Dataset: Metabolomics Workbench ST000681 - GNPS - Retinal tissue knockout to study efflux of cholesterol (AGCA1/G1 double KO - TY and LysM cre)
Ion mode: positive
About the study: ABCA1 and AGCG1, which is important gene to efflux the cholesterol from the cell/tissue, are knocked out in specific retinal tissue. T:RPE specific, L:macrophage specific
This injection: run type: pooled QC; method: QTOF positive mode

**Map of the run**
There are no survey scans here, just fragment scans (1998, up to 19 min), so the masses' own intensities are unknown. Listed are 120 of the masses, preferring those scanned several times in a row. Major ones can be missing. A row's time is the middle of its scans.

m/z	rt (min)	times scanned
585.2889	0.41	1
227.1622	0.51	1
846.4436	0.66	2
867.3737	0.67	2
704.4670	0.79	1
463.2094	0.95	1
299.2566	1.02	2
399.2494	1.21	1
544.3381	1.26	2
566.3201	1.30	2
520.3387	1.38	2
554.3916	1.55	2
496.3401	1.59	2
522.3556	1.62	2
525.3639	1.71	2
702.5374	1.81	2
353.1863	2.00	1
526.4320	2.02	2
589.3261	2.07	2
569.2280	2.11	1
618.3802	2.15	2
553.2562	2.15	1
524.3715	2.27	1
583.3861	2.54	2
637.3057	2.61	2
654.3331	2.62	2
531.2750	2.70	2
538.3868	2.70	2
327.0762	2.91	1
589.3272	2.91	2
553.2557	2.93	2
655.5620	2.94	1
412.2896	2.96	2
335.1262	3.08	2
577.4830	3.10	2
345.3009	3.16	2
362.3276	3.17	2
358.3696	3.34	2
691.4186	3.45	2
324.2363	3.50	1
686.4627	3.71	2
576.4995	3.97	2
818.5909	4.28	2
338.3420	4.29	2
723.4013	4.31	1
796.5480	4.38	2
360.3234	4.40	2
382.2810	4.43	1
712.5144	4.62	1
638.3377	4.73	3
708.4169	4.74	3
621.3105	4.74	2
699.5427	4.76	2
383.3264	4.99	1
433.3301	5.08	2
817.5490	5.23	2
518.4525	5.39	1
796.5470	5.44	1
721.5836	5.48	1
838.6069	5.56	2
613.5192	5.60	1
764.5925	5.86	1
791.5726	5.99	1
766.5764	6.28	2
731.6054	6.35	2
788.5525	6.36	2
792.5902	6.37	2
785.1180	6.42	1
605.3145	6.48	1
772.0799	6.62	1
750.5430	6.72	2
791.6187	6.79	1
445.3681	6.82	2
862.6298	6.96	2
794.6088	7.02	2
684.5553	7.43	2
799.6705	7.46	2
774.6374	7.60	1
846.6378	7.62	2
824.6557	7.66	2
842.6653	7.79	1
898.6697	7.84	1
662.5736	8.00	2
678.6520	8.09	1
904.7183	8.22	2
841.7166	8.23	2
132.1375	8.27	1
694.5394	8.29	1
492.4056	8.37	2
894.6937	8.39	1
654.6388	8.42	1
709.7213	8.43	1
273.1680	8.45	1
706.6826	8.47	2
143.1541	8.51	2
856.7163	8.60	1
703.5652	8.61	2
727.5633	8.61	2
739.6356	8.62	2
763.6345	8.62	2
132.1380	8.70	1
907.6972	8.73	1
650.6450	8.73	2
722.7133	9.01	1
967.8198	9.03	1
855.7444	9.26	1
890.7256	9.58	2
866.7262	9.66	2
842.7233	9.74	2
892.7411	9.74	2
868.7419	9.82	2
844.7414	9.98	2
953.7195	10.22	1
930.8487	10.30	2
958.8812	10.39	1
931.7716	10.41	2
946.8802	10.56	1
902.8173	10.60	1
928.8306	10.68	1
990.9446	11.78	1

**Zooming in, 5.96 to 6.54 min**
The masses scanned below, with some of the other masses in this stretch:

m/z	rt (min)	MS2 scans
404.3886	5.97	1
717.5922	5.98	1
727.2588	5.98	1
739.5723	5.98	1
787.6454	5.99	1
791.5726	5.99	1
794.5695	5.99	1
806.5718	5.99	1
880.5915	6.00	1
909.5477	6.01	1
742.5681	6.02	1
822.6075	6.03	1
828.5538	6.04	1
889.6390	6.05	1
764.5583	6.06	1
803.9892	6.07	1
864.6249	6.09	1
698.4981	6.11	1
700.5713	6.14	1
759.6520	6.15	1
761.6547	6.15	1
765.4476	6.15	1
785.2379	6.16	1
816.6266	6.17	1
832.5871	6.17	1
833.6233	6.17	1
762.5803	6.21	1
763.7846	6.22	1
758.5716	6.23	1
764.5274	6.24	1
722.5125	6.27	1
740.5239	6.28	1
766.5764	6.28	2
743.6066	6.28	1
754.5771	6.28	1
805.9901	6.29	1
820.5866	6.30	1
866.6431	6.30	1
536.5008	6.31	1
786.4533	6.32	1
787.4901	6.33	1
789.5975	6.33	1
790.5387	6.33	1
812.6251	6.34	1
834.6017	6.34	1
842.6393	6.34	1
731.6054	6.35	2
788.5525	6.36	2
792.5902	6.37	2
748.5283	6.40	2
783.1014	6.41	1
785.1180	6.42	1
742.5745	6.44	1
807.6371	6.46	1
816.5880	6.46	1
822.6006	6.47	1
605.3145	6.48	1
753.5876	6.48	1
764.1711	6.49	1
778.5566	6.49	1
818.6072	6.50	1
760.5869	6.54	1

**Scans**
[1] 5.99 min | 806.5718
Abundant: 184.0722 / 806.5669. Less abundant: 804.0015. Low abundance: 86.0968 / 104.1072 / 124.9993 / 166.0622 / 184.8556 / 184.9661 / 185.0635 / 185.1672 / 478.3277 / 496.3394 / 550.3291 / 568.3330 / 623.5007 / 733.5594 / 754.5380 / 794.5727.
[M+H]+ of PC 38:6, C46H80NO8P (rule-based lipid annotation). Only the total of carbons and double bonds is known.
Peak formulas, by exact mass: 124.9993 C2H6O4P+; 184.0722 C5H15NO4P+; 806.5669 precursor

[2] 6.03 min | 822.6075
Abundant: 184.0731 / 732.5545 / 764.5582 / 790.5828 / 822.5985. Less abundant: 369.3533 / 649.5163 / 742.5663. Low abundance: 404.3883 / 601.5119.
Likely formula C47H84NO8P ([M+H]+, ion C47H85NO8P+). This scan alone may not settle the call. Estimated probability 0.72.
Peak formulas, by exact mass: 184.0731 C5H15NO4P+; 369.3533 C27H45+; 649.5163 C36H74O7P+; 764.5582 C44H79NO7P+ (C3H6O lost); 822.5985 precursor

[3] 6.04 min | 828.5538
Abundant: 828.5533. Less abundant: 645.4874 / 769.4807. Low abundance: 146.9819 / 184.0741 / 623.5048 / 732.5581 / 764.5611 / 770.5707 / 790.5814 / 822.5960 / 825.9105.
Comes out with scan 1, and together they fit one molecule, C46H80NO8P, as [M+H]+ there and [M+Na]+ here. The ion is then C46H80NNaO8P+.
Peak formulas, by exact mass: 769.4807 C43H71NaO8P+ (C3H9N lost); 828.5533 precursor

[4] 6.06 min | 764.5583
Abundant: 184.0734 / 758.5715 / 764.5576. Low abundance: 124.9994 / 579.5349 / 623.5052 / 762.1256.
ether phosphatidylcholine; PC O-36:6; C44H78NO7P; [M+H]+. Only the total of carbons and double bonds is known.
Peak formulas, by exact mass: 184.0734 C5H15NO4P+; 623.5052 C41H67O4+; 764.5576 precursor

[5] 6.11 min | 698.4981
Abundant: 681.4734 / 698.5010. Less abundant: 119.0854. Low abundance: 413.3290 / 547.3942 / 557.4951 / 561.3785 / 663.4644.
Ion formula probably C42H68NO7+. Estimated probability 0.58.
Peak formulas, by exact mass: 119.0854 C9H11+; 681.4734 C42H65O7+ (NH3 lost); 698.5010 precursor
Structure candidates for C42H64O7 [M+NH4]+, most likely first: CCCCCCCCCCCCCCCCCC(=O)OCC(O)C1OC(c2ccc(C)c(C)c2)OC2COC(c3ccc(C)c(C)c3)OC21: 14%; something else: 86%

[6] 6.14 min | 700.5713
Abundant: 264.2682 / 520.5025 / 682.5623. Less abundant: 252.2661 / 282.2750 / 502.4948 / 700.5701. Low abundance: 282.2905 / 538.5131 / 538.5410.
[M+H]+ of HexCer 18:1;O2/16:0, C40H77NO8 (rule-based lipid annotation). Double-bond positions are not determined.
Peak formulas, by exact mass: 264.2682 C18H34N+; 502.4948 C34H64NO+; 520.5025 C38H64+•; 682.5623 C40H76NO7+ (H2O lost); 700.5701 precursor

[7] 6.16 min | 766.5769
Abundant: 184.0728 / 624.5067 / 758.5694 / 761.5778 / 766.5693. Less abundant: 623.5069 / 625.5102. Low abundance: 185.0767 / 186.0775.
[M+H]+ of PC O-36:5, C44H80NO7P (rule-based lipid annotation).
Peak formulas, by exact mass: 184.0728 C5H15NO4P+; 623.5069 C41H67O4+; 766.5693 precursor

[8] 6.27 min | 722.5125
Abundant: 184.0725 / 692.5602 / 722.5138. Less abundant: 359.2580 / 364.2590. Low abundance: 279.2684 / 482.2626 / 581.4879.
Ion formula C41H73NO7P+; adduct and structure open.

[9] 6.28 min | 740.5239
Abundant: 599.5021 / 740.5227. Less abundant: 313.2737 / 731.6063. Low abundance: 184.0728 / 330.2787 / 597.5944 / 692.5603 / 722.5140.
Fragments are those of a phosphatidylethanolamine. Mass fits PE 36:4, C41H74NO8P, as [M+H]+.
Peak formulas, by exact mass: 313.2737 C19H37O3+; 599.5021 C39H67O4+; 740.5227 precursor

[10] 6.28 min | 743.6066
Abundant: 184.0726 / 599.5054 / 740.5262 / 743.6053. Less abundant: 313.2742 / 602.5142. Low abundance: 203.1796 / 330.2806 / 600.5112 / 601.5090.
Ion formula C42H84N2O6P+; adduct and structure open. This scan alone may not settle the call.

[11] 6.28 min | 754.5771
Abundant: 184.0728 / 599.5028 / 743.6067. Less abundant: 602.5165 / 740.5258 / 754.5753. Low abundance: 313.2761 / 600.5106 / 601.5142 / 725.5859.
Ion formula probably C43H81NO7P+. Much of the strong signal is not assigned to this ion.

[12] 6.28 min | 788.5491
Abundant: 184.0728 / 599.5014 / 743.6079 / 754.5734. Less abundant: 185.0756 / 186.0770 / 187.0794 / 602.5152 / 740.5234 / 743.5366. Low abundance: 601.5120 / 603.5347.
Precursor ion composition C42H79NO10P+; no structure assigned.
Peak formulas, by exact mass: 184.0728 C5H15NO4P+; 599.5014 C39H67O4+; 602.5152 C38H68NO4+; 740.5234 C41H75NO8P+ (CH4O2 lost)

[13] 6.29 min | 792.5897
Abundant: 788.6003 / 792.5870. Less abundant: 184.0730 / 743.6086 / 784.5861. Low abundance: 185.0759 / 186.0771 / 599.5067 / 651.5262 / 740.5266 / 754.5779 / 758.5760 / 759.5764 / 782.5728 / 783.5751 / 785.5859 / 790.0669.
[M+H]+ of PC O-38:6, C46H82NO7P (rule-based lipid annotation).
Peak formulas, by exact mass: 184.0730 C5H15NO4P+; 754.5779 C43H81NO7P+ (C3H2 lost); 792.5870 precursor

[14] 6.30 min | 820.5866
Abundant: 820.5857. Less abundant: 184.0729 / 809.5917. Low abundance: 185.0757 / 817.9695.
Ion formula probably C47H83NO8P+. Estimated probability 0.51.
Peak formulas, by exact mass: 184.0729 C5H15NO4P+; 820.5857 precursor

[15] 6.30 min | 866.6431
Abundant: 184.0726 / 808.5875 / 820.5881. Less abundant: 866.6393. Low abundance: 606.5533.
Ion formula probably C42H92NO16+. Another ion of the same compound would help confirm this. Much of the strong signal is not assigned to this ion.

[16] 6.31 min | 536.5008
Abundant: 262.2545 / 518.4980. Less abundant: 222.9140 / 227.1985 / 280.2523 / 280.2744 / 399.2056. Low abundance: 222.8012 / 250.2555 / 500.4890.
Ion formula probably C34H66NO3+. Another ion of the same compound would help confirm this.

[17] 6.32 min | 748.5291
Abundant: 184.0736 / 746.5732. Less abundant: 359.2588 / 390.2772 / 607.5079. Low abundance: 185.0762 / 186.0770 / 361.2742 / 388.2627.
Ion formula probably C43H75NO7P+.

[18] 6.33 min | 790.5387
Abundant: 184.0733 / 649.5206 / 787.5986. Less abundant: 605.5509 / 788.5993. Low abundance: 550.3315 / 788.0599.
Ion formula C45H77NO8P+; adduct and structure open. Estimated probability 0.98. Likely class: Glycerophospholipids.
Peak formulas, by exact mass: 184.0733 C5H15NO4P+; 550.3315 C30H49NO6P+; 605.5509 C39H73O4+; 649.5206 C43H69O4+

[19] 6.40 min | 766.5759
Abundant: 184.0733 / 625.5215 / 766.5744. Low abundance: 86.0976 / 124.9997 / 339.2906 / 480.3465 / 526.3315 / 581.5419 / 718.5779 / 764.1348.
[M+H]+ of PC O-36:5, C44H80NO7P (rule-based lipid annotation).
Peak formulas, by exact mass: 124.9997 C2H6O4P+; 184.0733 C5H15NO4P+; 339.2906 C21H39O3+; 480.3465 C24H51NO6P+; 526.3315 C28H49NO6P+; 625.5215 C41H69O4+; 766.5744 precursor

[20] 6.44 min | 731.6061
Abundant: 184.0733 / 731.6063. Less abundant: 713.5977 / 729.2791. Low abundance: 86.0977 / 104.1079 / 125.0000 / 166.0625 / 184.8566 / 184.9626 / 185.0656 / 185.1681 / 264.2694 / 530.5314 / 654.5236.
SM 36:1;O2, C41H83N2O6P, [M+H]+; sphingomyelin by its class-specific fragments. Sum composition; the individual chains are not resolved.
Peak formulas, by exact mass: 125.0000 C2H6O4P+; 184.0733 C5H15NO4P+; 713.5977 C41H82N2O5P+ (H2O lost); 731.6063 precursor

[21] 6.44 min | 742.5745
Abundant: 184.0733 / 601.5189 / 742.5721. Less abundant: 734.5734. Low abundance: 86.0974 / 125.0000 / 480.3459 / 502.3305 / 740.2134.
ether phosphatidylcholine; PC O-34:3; C42H80NO7P; [M+H]+.
Peak formulas, by exact mass: 184.0733 C5H15NO4P+; 480.3459 C24H51NO6P+; 502.3305 C26H49NO6P+; 601.5189 C39H69O4+; 742.5721 precursor

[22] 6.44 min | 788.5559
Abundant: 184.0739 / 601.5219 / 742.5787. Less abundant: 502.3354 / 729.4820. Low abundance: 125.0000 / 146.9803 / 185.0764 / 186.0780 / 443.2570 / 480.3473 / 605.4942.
Ion formula C44H80NNaO7P+; adduct and structure open. Estimated probability 0.95. Likely class: Glycerophospholipids. Another ion of the same compound would help confirm this.
Peak formulas, by exact mass: 729.4820 C41H71NaO7P+ (C3H9N lost)

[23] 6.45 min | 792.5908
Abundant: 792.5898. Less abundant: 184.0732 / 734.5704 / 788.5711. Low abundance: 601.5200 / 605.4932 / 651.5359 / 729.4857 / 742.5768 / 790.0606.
ether phosphatidylcholine; PC O-38:6; C46H82NO7P; [M+H]+.
Peak formulas, by exact mass: 184.0732 C5H15NO4P+; 601.5200 C39H69O4+; 742.5768 C42H81NO7P+ (C4H2 lost); 792.5898 precursor

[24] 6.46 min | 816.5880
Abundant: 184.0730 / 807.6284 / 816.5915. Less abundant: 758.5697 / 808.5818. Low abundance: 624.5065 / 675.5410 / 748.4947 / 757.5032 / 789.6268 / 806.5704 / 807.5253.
Level 3: PC O-40:8 | C48H82NO7P | [M+H]+.
Peak formulas, by exact mass: 184.0730 C5H15NO4P+; 816.5915 precursor

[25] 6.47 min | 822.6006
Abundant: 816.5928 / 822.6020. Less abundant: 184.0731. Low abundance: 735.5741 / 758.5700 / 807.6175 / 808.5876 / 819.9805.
Ion formula probably C47H85NO8P+.

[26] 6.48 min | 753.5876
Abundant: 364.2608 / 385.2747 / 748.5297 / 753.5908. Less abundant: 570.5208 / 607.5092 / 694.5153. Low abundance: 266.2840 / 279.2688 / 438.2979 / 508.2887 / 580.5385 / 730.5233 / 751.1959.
Ion formula probably C41H83N2NaO6P+. Estimated probability 0.65.
Peak formulas, by exact mass: 266.2840 C18H36N+; 279.2688 C19H35O+; 694.5153 C38H74NNaO6P+ (C3H9N lost); 753.5908 precursor

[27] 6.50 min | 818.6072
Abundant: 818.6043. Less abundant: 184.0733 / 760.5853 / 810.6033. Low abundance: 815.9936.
Likely the lipid PC O-40:7 (C48H84NO7P, [M+H]+). This scan alone may not settle the call. Estimated probability 0.75.
Peak formulas, by exact mass: 184.0733 C5H15NO4P+; 818.6043 precursor

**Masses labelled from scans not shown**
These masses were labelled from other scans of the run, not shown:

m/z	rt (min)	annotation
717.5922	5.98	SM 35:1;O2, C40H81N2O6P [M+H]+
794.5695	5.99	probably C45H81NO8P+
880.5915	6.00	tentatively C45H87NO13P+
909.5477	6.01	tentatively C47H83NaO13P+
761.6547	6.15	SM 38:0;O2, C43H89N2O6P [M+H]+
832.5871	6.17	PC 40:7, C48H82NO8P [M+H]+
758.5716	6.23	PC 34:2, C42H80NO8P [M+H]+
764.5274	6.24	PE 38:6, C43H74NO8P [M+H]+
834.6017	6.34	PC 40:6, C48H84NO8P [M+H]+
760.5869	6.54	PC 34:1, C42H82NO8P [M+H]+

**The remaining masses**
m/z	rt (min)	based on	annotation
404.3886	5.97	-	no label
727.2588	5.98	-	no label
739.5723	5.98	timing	probably [M+Na]+ of the molecule that gives 717.5922 (SM 35:1;O2)
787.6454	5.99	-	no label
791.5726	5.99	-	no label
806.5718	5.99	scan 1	PC 38:6, C46H80NO8P [M+H]+
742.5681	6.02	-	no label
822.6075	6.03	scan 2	probably C47H84NO8P [M+H]+
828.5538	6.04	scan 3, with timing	probably [M+Na]+ of the molecule that gives 806.5718 (PC 38:6)
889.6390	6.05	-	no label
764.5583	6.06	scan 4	PC O-36:6, C44H78NO7P [M+H]+
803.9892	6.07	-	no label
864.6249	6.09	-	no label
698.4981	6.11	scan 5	tentatively C42H68NO7+
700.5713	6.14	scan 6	HexCer 18:1;O2/16:0, C40H77NO8 [M+H]+
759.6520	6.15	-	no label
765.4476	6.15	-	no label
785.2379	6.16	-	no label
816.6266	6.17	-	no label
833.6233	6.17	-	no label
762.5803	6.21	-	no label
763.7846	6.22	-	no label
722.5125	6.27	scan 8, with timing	probably [M+H-H2O]+ of the molecule that gives 740.5239 (PE 36:4)
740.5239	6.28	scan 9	PE 36:4, C41H74NO8P [M+H]+
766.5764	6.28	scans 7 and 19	PC O-36:5, C44H80NO7P [M+H]+
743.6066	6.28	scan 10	probably C42H84N2O6P+
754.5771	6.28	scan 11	tentatively C43H81NO7P+ (the spectrum may be mixed)
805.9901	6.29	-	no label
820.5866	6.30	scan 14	tentatively C47H83NO8P+
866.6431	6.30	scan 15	tentatively C42H92NO16+ (the spectrum may be mixed)
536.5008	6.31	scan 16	tentatively C34H66NO3+
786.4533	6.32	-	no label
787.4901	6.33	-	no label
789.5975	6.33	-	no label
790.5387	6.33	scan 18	C45H77NO8P+
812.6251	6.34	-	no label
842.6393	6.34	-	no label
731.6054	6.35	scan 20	SM 36:1;O2, C41H83N2O6P [M+H]+
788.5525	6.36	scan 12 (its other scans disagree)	C42H79NO10P+
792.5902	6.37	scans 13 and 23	PC O-38:6, C46H82NO7P [M+H]+
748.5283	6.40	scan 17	tentatively C43H75NO7P+
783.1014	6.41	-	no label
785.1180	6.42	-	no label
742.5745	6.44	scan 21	PC O-34:3, C42H80NO7P [M+H]+
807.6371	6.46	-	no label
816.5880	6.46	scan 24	PC O-40:8, C48H82NO7P [M+H]+
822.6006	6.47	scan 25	tentatively C47H85NO8P+
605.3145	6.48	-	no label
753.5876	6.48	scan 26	tentatively C41H83N2NaO6P+
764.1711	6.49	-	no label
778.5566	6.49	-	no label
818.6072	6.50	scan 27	likely PC O-40:7, C48H84NO7P [M+H]+

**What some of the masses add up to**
- At 5.98 min, 2 masses probably come from one molecule, SM 35:1;O2 (C40H81N2O6P): 717.5922 [M+H]+ and 739.5723 [M+Na]+.
- At 5.99 min, 2 masses probably come from one molecule, PC 38:6 (C46H80NO8P): 806.5718 [M+H]+ and 828.5538 [M+Na]+.
- At 6.28 min, 2 masses probably come from one molecule, PE 36:4 (C41H74NO8P): 740.5239 [M+H]+ and 722.5125 [M+H-H2O]+.